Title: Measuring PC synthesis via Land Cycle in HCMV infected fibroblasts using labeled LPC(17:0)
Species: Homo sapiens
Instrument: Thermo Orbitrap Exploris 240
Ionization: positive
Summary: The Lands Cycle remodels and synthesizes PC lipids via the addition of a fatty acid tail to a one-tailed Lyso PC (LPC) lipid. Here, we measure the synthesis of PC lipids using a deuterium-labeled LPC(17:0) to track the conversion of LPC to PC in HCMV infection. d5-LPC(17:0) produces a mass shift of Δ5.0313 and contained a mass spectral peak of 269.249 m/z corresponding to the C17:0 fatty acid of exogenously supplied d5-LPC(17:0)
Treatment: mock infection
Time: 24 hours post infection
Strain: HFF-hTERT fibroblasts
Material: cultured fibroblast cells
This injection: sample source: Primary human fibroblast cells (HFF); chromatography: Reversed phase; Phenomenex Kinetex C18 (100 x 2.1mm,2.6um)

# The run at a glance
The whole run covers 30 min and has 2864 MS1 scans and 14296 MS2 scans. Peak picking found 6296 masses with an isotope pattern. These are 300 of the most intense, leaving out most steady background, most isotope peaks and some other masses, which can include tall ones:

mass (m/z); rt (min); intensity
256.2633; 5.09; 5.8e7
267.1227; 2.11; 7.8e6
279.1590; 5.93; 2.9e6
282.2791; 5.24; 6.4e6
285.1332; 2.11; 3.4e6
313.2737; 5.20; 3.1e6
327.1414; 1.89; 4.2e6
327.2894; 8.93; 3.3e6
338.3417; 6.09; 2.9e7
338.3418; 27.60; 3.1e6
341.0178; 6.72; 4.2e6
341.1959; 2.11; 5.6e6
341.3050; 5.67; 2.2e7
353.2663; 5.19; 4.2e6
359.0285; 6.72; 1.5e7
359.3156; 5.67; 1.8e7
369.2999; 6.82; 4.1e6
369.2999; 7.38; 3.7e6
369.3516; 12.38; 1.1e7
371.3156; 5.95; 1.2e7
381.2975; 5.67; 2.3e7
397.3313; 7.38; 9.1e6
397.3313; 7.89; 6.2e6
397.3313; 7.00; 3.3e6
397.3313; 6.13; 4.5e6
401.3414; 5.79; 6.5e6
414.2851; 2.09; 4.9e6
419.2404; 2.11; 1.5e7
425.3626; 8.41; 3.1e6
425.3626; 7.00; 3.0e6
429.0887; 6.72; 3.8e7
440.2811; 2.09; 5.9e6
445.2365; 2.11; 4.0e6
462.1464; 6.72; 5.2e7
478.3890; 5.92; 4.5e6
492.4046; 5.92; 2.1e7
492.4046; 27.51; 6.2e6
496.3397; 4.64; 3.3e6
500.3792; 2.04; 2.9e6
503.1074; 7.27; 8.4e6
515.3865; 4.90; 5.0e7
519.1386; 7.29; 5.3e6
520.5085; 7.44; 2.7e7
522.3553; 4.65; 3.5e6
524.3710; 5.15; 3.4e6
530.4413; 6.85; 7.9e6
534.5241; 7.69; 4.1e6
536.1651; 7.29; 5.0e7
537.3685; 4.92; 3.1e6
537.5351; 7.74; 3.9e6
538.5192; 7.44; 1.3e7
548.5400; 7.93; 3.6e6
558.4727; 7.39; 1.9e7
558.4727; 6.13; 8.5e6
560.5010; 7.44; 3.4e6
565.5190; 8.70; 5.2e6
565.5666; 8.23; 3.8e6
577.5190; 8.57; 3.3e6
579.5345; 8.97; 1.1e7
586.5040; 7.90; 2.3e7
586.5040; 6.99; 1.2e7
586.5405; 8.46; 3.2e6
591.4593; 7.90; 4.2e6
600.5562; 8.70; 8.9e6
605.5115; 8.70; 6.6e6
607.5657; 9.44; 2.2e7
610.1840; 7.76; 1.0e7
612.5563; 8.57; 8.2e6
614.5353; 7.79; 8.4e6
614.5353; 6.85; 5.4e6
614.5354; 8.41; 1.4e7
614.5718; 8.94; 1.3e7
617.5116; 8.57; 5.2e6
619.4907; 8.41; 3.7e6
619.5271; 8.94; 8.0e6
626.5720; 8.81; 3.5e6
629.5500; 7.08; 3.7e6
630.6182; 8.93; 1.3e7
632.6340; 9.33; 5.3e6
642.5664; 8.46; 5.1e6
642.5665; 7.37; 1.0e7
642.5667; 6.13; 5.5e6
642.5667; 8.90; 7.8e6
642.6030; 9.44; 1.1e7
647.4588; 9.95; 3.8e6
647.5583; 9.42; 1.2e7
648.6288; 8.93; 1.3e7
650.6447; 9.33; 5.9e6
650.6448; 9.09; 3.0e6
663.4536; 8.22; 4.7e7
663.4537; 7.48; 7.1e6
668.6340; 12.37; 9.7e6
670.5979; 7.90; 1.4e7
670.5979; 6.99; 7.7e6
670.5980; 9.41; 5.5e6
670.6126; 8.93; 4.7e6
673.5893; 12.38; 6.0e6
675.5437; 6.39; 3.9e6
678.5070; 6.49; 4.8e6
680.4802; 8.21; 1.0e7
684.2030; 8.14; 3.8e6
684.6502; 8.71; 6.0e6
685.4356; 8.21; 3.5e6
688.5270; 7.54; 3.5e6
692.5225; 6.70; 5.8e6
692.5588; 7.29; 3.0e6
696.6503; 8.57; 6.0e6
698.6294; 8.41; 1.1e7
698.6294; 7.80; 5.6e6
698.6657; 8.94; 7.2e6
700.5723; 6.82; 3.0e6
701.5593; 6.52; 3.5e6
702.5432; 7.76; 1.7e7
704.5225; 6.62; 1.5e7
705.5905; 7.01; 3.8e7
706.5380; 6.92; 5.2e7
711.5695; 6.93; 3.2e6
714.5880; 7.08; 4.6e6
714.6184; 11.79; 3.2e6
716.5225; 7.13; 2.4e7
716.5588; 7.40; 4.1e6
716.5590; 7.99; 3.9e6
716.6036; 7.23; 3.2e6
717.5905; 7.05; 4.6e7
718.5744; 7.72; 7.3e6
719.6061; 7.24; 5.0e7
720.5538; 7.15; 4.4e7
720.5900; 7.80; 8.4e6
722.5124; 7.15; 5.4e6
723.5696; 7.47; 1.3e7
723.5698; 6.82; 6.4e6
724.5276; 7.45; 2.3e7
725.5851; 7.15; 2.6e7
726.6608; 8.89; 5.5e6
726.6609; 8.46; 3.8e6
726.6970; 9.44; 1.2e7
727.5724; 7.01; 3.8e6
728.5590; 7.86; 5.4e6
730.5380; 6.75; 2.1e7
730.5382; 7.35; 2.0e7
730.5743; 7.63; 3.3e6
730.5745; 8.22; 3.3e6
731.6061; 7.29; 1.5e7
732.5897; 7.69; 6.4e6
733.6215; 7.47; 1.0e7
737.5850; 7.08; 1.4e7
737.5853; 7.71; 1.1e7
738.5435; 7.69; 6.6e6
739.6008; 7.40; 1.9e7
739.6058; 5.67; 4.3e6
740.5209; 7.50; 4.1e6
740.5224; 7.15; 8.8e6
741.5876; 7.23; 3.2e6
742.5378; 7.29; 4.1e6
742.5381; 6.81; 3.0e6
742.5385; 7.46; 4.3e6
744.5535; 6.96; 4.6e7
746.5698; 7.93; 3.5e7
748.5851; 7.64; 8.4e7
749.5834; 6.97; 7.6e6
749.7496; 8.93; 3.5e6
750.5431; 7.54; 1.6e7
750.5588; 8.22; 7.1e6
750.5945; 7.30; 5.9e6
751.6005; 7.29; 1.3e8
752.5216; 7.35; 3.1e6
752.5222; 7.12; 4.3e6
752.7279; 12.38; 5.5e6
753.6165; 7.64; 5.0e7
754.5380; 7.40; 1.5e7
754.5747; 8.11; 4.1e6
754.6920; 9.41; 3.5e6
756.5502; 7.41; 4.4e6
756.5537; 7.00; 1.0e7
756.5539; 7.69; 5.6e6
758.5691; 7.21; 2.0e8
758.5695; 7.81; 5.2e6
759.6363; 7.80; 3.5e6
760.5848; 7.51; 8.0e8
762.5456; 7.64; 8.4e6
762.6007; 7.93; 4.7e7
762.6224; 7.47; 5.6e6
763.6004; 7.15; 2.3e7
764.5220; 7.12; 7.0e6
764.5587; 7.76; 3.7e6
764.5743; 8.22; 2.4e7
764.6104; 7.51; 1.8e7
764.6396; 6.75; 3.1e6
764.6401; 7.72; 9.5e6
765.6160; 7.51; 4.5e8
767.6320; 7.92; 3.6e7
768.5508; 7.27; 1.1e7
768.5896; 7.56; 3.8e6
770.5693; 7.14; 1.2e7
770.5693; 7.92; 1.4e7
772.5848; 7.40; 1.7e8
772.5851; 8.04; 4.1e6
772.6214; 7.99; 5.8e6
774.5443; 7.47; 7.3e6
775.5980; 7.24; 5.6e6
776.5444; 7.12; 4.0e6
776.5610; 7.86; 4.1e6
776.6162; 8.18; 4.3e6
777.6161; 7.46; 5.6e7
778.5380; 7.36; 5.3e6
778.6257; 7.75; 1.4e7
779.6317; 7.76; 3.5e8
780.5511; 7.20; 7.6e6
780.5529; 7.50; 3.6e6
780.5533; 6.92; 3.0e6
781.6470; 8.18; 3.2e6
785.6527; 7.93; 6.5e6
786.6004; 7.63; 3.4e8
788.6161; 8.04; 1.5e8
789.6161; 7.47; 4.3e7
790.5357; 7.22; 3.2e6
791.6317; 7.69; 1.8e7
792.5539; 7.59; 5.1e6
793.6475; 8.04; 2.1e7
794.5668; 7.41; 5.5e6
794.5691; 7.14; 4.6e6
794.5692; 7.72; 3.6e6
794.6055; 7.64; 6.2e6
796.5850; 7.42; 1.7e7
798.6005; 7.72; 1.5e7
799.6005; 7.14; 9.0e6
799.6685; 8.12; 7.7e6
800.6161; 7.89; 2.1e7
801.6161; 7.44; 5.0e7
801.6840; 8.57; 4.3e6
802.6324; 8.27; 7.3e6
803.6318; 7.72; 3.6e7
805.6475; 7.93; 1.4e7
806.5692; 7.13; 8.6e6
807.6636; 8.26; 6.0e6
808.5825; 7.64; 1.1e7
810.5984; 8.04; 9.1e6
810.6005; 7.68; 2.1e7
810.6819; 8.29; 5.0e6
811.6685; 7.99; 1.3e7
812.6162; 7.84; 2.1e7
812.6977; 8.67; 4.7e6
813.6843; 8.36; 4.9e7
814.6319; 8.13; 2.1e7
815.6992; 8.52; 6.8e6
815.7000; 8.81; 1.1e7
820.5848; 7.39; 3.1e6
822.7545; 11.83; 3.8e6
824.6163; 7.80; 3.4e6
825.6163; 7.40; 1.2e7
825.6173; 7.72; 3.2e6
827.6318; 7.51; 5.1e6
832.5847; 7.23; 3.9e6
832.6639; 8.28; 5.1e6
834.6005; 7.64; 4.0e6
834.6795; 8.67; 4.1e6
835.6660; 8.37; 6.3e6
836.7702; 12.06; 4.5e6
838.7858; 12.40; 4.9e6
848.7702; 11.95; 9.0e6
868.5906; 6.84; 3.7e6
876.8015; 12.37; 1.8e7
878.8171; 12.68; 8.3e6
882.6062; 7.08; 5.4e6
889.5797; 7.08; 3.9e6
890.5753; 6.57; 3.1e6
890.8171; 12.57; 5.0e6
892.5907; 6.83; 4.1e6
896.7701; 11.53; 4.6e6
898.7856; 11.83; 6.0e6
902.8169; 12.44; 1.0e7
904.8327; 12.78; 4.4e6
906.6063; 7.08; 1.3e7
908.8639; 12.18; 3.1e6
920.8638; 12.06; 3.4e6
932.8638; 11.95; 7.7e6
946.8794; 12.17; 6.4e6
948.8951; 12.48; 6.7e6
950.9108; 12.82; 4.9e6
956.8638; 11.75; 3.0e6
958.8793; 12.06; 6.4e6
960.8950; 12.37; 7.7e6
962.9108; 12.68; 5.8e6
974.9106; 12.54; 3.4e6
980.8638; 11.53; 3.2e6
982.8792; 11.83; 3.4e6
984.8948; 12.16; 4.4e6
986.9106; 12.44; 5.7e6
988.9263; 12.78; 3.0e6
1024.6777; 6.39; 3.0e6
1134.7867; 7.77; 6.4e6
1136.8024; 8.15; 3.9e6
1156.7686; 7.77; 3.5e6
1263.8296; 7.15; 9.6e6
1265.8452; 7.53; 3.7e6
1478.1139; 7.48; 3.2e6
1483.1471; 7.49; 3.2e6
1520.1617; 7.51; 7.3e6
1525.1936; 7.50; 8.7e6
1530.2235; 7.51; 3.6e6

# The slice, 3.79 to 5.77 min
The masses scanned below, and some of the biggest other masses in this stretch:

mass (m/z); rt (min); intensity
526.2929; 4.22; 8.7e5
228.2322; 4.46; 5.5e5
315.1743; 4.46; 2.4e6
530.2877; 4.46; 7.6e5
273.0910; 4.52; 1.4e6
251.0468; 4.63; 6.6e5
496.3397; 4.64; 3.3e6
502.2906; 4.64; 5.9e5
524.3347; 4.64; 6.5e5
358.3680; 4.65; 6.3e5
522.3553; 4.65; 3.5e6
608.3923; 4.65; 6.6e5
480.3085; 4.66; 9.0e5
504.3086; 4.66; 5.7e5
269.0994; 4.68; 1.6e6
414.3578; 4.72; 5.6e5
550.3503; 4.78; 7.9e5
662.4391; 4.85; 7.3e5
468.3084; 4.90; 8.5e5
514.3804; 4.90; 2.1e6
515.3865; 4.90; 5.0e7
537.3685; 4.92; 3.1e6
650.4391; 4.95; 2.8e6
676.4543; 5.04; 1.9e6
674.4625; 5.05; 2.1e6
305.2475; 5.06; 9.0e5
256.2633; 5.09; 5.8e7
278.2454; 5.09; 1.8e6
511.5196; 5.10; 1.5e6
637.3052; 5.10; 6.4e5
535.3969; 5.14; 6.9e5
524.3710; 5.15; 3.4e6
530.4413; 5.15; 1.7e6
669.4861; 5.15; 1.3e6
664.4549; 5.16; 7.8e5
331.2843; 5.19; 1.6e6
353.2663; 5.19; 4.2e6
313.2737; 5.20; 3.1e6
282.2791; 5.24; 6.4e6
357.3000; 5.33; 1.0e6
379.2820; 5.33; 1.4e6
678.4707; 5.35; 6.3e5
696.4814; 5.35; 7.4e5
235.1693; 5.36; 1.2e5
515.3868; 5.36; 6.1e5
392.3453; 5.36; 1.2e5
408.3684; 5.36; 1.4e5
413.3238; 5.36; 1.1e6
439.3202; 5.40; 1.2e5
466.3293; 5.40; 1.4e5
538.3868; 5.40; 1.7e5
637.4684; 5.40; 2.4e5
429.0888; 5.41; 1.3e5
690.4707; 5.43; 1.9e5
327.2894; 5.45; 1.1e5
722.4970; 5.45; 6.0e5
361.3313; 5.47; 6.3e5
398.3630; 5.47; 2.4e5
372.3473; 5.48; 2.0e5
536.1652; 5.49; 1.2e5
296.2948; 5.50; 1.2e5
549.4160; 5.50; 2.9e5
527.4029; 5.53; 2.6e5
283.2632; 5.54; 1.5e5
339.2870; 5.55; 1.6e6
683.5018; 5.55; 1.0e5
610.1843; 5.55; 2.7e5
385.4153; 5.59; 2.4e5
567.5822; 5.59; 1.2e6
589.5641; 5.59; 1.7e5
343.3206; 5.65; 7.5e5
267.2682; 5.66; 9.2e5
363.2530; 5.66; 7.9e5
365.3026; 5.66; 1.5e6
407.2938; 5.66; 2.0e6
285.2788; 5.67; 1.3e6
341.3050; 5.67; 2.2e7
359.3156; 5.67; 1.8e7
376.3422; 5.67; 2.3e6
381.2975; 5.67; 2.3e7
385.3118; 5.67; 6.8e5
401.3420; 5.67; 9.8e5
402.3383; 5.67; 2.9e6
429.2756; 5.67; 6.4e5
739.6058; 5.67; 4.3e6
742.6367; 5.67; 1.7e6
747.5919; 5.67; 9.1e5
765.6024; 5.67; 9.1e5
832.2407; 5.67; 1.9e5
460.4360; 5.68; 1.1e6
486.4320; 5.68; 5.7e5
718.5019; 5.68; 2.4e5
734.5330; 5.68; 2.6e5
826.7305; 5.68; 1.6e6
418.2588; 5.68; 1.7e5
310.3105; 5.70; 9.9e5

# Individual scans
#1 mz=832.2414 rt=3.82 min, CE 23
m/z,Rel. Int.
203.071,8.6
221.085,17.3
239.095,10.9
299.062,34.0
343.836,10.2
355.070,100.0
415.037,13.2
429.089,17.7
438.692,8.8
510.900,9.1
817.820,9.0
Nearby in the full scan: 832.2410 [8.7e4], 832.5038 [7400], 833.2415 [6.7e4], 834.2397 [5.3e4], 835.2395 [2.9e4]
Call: Reads as siloxane background ion. Estimated probability 0.95.

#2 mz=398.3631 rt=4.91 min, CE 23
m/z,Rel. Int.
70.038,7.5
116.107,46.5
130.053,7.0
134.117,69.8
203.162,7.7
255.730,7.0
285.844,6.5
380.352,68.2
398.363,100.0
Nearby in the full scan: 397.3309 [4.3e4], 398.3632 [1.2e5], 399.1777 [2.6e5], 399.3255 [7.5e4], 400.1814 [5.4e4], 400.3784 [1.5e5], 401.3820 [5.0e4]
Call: A weak lead: FA 18:1 amide of diisopropanolamine, C24H47NO3, [M+H]+. Estimated probability 0.61.
Assigned peaks:
  398.363 C24H48NO3+ (precursor)
  380.352 C24H46NO2+ loss of H2O
  134.117 C6H16NO2+
  116.107 C6H14NO+

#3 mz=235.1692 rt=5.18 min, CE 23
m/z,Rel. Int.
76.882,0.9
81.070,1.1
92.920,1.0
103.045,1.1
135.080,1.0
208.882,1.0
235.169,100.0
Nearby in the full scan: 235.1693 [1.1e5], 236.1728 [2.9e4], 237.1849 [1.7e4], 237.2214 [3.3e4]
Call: Ion formula probably C15H23O2+.

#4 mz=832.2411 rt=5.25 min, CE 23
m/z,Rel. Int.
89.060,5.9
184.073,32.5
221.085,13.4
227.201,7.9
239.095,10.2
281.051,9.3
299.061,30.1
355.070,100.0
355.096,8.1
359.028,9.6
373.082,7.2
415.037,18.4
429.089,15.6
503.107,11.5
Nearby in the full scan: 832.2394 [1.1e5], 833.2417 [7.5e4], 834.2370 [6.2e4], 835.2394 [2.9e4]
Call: Reads as siloxane background ion. Estimated probability 0.95.

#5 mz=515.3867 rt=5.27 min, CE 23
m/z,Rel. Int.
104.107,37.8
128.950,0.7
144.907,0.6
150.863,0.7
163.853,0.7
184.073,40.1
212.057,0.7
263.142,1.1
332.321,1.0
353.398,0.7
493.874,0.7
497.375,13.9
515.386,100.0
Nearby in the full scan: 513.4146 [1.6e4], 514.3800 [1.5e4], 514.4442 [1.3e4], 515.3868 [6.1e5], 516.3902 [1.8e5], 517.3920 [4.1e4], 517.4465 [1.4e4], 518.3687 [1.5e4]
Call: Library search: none. No confident formula. Neutral losses: H2O to 497.375.

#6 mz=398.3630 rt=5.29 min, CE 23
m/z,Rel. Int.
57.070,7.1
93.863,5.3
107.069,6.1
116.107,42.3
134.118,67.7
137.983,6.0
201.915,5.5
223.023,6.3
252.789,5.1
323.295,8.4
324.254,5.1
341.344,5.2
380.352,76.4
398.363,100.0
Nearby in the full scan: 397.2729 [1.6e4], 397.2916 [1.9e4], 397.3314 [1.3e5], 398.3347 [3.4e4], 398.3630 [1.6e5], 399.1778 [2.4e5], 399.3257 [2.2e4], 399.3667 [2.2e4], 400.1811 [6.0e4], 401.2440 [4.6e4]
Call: A weak lead: FA 18:1 amide of diisopropanolamine, C24H47NO3, [M+H]+. Estimated probability 0.61.
Assigned peaks:
  398.363 C24H48NO3+ (precursor)
  380.352 C24H46NO2+ loss of H2O
  323.295 C21H39O2+ loss of C3H9NO
  134.118 C6H16NO2+
  116.107 C6H14NO+
  107.069 C4H11O3+
  57.070 C4H9+

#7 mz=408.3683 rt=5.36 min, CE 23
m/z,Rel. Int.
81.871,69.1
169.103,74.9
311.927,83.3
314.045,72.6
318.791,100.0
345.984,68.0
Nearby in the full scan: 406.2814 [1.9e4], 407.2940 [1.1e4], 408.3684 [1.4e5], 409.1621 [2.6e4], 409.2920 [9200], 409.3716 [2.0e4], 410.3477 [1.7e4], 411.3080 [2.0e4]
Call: Ion formula probably C22H50NO5+. This ion alone may not settle the call. Some main peaks are unassigned, so the spectrum may be mixed.

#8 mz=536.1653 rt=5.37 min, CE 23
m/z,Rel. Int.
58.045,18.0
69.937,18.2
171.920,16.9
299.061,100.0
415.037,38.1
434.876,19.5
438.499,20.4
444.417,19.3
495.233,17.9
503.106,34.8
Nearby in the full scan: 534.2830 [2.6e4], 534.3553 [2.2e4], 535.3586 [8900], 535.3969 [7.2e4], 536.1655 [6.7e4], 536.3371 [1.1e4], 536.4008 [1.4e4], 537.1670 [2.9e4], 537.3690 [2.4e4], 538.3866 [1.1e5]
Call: Reads as siloxane background ion. A better scan would help confirm this. Estimated probability 0.93.

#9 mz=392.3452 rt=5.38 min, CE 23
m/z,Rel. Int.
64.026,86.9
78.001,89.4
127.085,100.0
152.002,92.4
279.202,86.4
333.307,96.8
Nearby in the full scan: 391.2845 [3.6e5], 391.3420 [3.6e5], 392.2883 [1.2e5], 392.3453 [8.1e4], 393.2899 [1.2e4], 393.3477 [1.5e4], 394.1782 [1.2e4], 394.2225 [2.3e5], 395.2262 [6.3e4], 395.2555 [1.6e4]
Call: Ion formula probably C22H47O5+. The selected precursor is its M+1 isotope peak. The spectrum may be mixed.

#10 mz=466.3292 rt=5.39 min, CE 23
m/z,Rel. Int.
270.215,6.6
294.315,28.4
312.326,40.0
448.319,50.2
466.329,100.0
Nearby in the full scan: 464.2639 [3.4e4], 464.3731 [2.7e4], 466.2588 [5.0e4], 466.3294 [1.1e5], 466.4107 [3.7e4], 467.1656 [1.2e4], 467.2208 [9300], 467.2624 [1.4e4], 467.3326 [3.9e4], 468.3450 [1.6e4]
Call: Ion C23H49NO6P+, likely [M+H]+ of C23H48NO6P; structure open. Estimated probability 0.85. Class: Glycerophospholipids.
Assigned peaks:
  466.329 C23H49NO6P+ (precursor)
  448.319 C23H47NO5P+ loss of H2O
  312.326 C20H42NO+ loss of C3H7O5P
  294.315 C20H40N+ loss of C3H9O6P

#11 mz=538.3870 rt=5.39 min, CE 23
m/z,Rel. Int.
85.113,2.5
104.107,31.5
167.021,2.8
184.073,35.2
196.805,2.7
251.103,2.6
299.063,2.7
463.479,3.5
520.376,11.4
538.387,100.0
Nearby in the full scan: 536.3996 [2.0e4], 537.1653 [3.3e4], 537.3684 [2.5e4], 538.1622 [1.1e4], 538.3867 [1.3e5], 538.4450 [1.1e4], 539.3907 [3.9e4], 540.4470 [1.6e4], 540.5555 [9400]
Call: lysophosphatidylcholine; LPC 19:0; C27H56NO7P; [M+H]+. Branching and the place of the chain on the backbone are not determined.
Assigned peaks:
  538.387 C27H57NO7P+ (precursor)
  520.376 C27H55NO6P+ loss of H2O
  251.103 C10H20O5P+
  184.073 C5H15NO4P+
  104.107 C5H14NO+

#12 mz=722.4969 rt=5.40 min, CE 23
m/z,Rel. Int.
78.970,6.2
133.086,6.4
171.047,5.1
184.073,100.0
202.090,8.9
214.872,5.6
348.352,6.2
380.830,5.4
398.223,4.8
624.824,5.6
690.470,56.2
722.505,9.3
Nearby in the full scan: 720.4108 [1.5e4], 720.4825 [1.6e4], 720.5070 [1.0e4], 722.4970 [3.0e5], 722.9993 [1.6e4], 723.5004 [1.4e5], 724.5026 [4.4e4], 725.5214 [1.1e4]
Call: Composition C37H73NO10P+; not identified further. Estimated probability 0.98.
Assigned peaks:
  690.470 C36H69NO9P+ loss of CH4O
  184.073 C5H15NO4P+

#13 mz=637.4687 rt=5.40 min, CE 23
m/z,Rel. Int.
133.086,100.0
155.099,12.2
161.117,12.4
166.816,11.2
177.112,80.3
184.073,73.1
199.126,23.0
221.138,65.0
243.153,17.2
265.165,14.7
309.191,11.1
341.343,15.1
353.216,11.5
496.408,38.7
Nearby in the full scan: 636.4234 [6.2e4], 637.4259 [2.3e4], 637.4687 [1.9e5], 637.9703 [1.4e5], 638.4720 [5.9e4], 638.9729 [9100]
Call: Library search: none. No confident formula.

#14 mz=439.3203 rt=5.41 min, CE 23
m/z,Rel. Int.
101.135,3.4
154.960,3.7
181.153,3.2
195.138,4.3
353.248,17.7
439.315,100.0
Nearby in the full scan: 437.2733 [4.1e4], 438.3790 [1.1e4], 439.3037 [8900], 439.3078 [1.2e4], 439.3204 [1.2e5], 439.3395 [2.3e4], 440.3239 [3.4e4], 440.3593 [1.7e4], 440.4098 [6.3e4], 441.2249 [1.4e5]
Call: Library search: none. Tentative formulas, best first: C29H43O3+, score 0.60. Assuming C29H43O3+: fragment formulas: 353.248 C24H33O2+, 195.138 C12H19O2+.

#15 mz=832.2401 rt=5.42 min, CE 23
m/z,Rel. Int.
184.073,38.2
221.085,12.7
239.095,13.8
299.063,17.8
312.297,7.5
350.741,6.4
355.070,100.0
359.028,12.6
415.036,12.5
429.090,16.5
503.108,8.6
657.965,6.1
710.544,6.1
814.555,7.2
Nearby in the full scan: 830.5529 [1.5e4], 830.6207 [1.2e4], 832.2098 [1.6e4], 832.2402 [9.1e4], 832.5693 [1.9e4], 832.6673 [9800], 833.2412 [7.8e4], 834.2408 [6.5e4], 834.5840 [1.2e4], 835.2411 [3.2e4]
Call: Reads as siloxane background ion. Estimated probability 0.95.

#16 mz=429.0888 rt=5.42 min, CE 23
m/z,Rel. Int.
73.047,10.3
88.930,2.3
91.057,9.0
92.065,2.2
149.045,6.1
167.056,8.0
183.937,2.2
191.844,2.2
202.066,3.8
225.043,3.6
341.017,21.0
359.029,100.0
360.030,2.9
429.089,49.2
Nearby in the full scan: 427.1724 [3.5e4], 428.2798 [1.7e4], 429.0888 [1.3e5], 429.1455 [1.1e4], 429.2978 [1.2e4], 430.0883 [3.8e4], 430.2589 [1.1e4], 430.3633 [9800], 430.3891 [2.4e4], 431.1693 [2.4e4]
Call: Reads as siloxane background ion. Estimated probability 0.95.

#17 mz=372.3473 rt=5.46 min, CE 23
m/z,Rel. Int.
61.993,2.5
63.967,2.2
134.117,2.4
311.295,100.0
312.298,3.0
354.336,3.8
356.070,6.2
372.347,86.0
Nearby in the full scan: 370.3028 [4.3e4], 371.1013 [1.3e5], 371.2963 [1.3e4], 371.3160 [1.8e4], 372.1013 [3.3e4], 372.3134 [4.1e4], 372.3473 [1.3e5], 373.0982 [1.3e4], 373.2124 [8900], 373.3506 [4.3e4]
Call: Composition C22H46NO3+; not identified further. Estimated probability 1.00.
Assigned peaks:
  372.347 C22H46NO3+ (precursor)
  311.295 C20H39O2+ loss of C2H7NO

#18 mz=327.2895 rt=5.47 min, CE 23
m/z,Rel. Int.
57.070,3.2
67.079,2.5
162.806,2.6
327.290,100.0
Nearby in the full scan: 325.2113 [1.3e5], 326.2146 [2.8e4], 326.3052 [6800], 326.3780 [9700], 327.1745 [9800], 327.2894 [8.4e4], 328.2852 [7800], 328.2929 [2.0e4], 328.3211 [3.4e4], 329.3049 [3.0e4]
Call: Composition C20H39O3+; not identified further. A better scan would help confirm this.

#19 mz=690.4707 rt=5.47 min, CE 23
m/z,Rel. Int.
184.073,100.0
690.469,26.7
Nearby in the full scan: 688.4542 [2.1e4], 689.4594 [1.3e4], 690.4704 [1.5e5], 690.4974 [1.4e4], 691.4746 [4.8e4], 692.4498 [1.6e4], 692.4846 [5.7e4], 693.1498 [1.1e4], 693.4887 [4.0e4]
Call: Elutes with scan 12, which has this ion among its fragments, so it may be a piece broken off in the ion source. From this scan alone: Likely the lipid PS 30:0 (C36H70NO10P, [M+H-H2O]+). A better scan would help confirm this. Estimated probability 0.77.
Assigned peaks:
  690.469 C36H69NO9P+ (precursor)
  184.073 C5H15NO4P+

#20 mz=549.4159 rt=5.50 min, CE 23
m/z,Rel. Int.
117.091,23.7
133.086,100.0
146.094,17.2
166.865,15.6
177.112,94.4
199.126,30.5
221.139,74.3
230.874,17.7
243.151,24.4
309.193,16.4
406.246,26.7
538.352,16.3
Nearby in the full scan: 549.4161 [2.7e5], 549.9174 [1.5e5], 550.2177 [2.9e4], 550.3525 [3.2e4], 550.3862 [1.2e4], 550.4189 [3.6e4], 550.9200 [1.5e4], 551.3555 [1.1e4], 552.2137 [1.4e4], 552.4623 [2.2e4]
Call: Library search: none. Tentative formulas, best first: C33H57O6+, score 0.31.

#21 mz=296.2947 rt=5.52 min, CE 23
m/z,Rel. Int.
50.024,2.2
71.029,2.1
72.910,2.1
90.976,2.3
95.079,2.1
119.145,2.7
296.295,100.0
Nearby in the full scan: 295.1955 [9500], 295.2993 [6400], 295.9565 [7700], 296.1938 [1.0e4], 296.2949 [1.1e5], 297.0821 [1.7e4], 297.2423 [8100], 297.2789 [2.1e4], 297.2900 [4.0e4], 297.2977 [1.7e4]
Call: Ion formula probably C19H38NO+. A better scan would help confirm this.

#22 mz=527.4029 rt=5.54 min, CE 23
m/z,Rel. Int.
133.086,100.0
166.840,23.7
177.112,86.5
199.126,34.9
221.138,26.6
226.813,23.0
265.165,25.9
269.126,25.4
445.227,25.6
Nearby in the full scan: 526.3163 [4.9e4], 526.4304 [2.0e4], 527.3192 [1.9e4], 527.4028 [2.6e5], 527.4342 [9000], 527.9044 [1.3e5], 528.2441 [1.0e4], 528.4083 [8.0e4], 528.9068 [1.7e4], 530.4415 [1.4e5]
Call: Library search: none. No confident formula.

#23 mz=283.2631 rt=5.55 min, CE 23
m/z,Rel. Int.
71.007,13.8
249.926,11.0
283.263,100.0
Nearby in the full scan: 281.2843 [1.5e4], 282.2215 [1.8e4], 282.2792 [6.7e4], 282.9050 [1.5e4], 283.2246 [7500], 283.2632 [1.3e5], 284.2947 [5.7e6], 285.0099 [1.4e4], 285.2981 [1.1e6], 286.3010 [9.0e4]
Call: Ion formula probably C18H35O2+. A better scan would help confirm this.

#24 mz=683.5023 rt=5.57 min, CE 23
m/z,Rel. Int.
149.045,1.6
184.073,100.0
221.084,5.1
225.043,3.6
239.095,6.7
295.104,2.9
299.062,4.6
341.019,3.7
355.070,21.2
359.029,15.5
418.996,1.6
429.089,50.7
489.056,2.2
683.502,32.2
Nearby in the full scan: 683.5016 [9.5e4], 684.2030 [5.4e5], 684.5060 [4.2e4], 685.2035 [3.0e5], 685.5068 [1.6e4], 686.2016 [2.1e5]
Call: Reads as siloxane background ion. Estimated probability 0.95.

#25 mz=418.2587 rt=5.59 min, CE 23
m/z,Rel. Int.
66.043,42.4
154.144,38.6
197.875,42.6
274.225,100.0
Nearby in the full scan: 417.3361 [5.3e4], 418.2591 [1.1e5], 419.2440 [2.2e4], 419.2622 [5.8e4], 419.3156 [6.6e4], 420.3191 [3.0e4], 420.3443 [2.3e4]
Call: Ion formula probably C24H36NO5+. This ion alone may not settle the call. Some main peaks are unassigned, so the spectrum may be mixed.

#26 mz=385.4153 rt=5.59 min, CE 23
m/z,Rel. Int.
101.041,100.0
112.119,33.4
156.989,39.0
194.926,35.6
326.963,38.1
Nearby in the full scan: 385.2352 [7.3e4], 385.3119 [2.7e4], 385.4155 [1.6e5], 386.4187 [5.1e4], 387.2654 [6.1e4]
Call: Ion formula probably C24H53N2O+. A better scan would help confirm this.

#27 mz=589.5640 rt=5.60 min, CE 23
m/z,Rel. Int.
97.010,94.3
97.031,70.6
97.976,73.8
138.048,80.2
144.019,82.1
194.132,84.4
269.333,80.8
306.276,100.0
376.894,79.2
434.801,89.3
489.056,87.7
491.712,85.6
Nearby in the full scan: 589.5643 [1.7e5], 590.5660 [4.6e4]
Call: Ion formula probably C36H74N2NaO2+. This ion alone may not settle the call. Some main peaks are unassigned, so the spectrum may be mixed.

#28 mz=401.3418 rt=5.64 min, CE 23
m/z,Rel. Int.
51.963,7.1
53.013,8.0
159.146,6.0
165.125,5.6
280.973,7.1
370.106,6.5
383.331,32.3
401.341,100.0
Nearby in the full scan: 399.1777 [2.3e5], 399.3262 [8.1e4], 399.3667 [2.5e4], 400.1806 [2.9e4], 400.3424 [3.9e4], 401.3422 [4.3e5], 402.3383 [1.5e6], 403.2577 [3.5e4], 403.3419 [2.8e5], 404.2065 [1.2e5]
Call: Ion formula probably C27H45O2+.

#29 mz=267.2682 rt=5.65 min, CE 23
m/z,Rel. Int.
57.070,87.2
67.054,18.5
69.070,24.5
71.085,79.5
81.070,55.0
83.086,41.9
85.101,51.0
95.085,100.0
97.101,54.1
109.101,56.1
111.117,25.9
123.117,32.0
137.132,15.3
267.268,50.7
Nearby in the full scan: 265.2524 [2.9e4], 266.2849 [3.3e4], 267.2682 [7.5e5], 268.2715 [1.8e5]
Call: Composition C18H35O+; not identified further. Estimated probability 1.00. Class: Fatty Acyls.
Assigned peaks:
  267.268 C18H35O+ (precursor)
  137.132 C10H17+ loss of C8H18O
  123.117 C9H15+ loss of C9H20O
  111.117 C8H15+ loss of C10H20O
  109.101 C8H13+ loss of C10H22O
  97.101 C7H13+ loss of C11H22O
  95.085 C7H11+ loss of C11H24O
  85.101 C6H13+ loss of C12H22O
  83.086 C6H11+ loss of C12H24O
  81.070 C6H9+ loss of C12H26O
  71.085 C5H11+ loss of C13H24O
  69.070 C5H9+ loss of C13H26O
  67.054 C5H7+
  57.070 C4H9+

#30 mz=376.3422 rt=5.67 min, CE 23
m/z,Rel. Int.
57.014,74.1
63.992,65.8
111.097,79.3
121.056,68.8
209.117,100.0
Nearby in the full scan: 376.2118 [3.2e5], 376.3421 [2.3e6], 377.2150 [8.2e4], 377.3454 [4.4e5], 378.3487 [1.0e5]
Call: Ion formula probably C21H46NO4+. Some main peaks are unassigned, so the spectrum may be mixed.

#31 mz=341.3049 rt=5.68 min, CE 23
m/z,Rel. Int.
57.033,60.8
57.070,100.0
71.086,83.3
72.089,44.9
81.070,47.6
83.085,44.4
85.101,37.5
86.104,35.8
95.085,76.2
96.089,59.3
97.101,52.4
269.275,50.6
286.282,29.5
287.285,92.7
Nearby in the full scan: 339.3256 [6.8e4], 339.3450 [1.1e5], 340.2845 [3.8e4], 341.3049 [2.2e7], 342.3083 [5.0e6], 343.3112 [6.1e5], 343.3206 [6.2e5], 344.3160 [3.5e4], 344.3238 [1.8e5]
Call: Composition C21H41O3+; not identified further. May be an in-source fragment. Estimated probability 0.97.
Assigned peaks:
  97.101 C7H13+
  95.085 C7H11+
  85.101 C6H13+
  83.085 C6H11+
  81.070 C6H9+
  71.086 C5H11+
  57.070 C4H9+
  57.033 C3H5O+

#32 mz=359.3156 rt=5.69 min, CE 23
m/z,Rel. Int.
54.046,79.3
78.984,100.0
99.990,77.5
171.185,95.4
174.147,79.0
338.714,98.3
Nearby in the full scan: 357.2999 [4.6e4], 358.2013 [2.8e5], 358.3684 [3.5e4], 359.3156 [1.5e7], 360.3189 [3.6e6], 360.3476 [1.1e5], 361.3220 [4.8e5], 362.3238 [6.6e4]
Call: Composition C21H43O4+; not identified further. This ion alone may not settle the call. Some main peaks are unassigned, so the spectrum may be mixed.

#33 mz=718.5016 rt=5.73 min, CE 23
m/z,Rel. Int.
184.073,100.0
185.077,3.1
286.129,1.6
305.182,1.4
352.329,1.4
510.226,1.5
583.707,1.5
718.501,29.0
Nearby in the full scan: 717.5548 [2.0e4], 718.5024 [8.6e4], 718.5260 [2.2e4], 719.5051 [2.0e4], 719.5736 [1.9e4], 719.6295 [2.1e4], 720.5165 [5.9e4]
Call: Ion C38H73NO9P+, likely [M+H-H2O]+ of C38H74NO10P; structure open. Estimated probability 0.82. Class: Glycerophospholipids.
Assigned peaks:
  718.501 C38H73NO9P+ (precursor)
  184.073 C5H15NO4P+

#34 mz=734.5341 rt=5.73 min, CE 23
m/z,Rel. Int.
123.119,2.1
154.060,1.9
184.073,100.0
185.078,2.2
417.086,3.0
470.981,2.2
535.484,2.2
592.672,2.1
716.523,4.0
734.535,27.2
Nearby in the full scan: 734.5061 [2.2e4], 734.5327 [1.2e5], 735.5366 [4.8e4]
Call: Composition C39H77NO9P+; not identified further. A better scan would help confirm this. Estimated probability 0.96.
Assigned peaks:
  734.535 C39H77NO9P+ (precursor)
  184.073 C5H15NO4P+

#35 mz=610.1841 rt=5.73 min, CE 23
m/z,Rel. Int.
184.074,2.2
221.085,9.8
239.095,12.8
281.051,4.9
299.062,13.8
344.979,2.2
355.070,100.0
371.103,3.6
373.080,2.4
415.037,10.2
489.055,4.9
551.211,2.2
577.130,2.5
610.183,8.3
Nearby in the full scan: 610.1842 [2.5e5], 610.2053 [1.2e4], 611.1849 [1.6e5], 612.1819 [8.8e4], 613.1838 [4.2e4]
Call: Reads as siloxane background ion. Estimated probability 0.95.

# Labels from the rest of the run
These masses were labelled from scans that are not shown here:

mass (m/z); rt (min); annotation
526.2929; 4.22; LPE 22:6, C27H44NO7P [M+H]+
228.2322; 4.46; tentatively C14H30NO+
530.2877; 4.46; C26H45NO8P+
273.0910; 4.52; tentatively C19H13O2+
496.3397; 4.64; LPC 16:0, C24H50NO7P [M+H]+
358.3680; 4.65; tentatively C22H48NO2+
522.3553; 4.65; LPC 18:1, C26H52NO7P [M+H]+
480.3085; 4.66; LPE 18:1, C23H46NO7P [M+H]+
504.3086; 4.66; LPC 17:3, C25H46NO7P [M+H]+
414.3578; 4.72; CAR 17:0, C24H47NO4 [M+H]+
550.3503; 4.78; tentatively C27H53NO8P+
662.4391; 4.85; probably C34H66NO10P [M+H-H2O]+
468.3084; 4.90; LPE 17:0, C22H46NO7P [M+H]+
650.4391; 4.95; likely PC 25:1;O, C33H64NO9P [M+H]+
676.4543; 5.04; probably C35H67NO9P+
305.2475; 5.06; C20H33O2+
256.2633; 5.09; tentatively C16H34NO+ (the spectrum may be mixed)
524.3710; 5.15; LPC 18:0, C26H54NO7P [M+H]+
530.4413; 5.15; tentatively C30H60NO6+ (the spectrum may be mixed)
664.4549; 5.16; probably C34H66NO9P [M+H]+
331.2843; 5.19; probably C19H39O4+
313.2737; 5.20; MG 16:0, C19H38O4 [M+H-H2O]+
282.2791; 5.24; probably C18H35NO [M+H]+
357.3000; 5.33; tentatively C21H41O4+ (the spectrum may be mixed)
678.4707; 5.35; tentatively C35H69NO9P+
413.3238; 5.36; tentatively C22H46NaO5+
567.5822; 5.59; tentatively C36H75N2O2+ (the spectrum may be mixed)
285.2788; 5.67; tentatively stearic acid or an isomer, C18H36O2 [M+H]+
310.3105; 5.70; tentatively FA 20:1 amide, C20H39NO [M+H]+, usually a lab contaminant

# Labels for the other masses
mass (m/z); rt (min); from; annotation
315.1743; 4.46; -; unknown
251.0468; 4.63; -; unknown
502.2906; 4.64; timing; probably [M+Na]+ of the molecule that gives 480.3085 (LPE 18:1)
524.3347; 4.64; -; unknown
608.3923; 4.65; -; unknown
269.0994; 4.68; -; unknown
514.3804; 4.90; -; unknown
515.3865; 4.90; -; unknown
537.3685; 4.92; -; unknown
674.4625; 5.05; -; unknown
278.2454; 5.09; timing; probably [M+Na]+ of the molecule that gives 256.2633 (tentatively C16H33NO)
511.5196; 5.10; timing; probably [2M+H]+ of the molecule that gives 256.2633 (tentatively C16H33NO)
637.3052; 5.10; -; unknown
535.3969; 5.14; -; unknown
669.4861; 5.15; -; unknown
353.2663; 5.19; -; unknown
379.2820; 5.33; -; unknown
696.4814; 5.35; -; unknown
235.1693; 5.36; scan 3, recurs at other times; tentatively C15H23O2+ (perhaps background, or a peak's tail)
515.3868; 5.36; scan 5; unknown
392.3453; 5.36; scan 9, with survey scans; probably an isotope peak of 391.3419
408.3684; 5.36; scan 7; tentatively C22H50NO5+ (the spectrum may be mixed)
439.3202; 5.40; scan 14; unknown
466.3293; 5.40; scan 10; probably C23H48NO6P [M+H]+
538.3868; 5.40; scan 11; LPC 19:0, C27H56NO7P [M+H]+
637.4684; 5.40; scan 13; unknown
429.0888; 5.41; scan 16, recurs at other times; probably a siloxane background ion (perhaps background, or a peak's tail)
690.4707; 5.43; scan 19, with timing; likely PS 30:0, C36H70NO10P [M+H-H2O]+, though it may just be an in-source fragment of the molecule that gives 722.4970 (C37H73NO10P+)
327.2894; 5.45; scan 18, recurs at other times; probably C20H39O3+ (perhaps background, or a peak's tail)
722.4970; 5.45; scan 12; C37H73NO10P+
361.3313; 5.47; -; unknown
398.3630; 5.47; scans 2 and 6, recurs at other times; tentatively FA 18:1 amide of diisopropanolamine, C24H47NO3 [M+H]+, usually a lab contaminant (perhaps background, or a peak's tail)
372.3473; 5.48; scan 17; C22H46NO3+
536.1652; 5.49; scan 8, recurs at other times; probably a siloxane background ion (perhaps background, or a peak's tail)
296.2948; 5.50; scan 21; tentatively C19H38NO+
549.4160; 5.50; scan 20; unknown
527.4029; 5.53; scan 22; unknown
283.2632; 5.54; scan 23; tentatively C18H35O2+
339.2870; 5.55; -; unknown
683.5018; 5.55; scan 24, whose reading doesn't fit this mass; unknown
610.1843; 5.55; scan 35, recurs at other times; probably a siloxane background ion (perhaps background, or a peak's tail)
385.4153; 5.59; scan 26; tentatively C24H53N2O+
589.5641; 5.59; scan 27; tentatively C36H74N2NaO2+ (the spectrum may be mixed)
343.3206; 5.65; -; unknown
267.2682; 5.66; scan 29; C18H35O+
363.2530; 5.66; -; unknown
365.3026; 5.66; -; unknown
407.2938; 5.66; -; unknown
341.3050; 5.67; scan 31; C21H41O3+
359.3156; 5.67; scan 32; probably C21H43O4+ (the spectrum may be mixed), which with 381.2975 and 739.6058 fits [M+H]+ of C21H42O4
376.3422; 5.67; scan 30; tentatively C21H46NO4+ (the spectrum may be mixed)
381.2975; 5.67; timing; probably [M+Na]+ of the molecule that gives 359.3156 (C21H42O4)
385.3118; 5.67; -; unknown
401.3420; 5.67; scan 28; tentatively C27H45O2+
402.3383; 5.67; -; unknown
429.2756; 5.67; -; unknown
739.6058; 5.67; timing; probably [2M+Na]+ of the molecule that gives 359.3156 (C21H42O4)
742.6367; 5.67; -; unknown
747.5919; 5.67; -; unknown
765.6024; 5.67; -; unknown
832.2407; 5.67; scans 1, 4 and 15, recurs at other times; probably a siloxane background ion (perhaps background, or a peak's tail)
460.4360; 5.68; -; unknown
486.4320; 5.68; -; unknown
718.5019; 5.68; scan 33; probably C38H74NO10P [M+H-H2O]+
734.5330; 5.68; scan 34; probably C39H77NO9P+
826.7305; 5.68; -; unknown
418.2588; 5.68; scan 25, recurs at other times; tentatively C24H36NO5+ (the spectrum may be mixed) (perhaps background, or a peak's tail)

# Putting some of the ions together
- At 4.66 min, 2 masses probably come from one molecule, LPE 18:1 (C23H46NO7P): 480.3085 [M+H]+ and 502.2906 [M+Na]+.
- At 5.09 min, 3 masses probably come from one molecule, C16H33NO: 256.2633 [M+H]+, 278.2454 [M+Na]+ and 511.5196 [2M+H]+.
- At 5.67 min, 3 masses probably come from one molecule, C21H42O4: 359.3156 [M+H]+, 381.2975 [M+Na]+ and 739.6058 [2M+Na]+.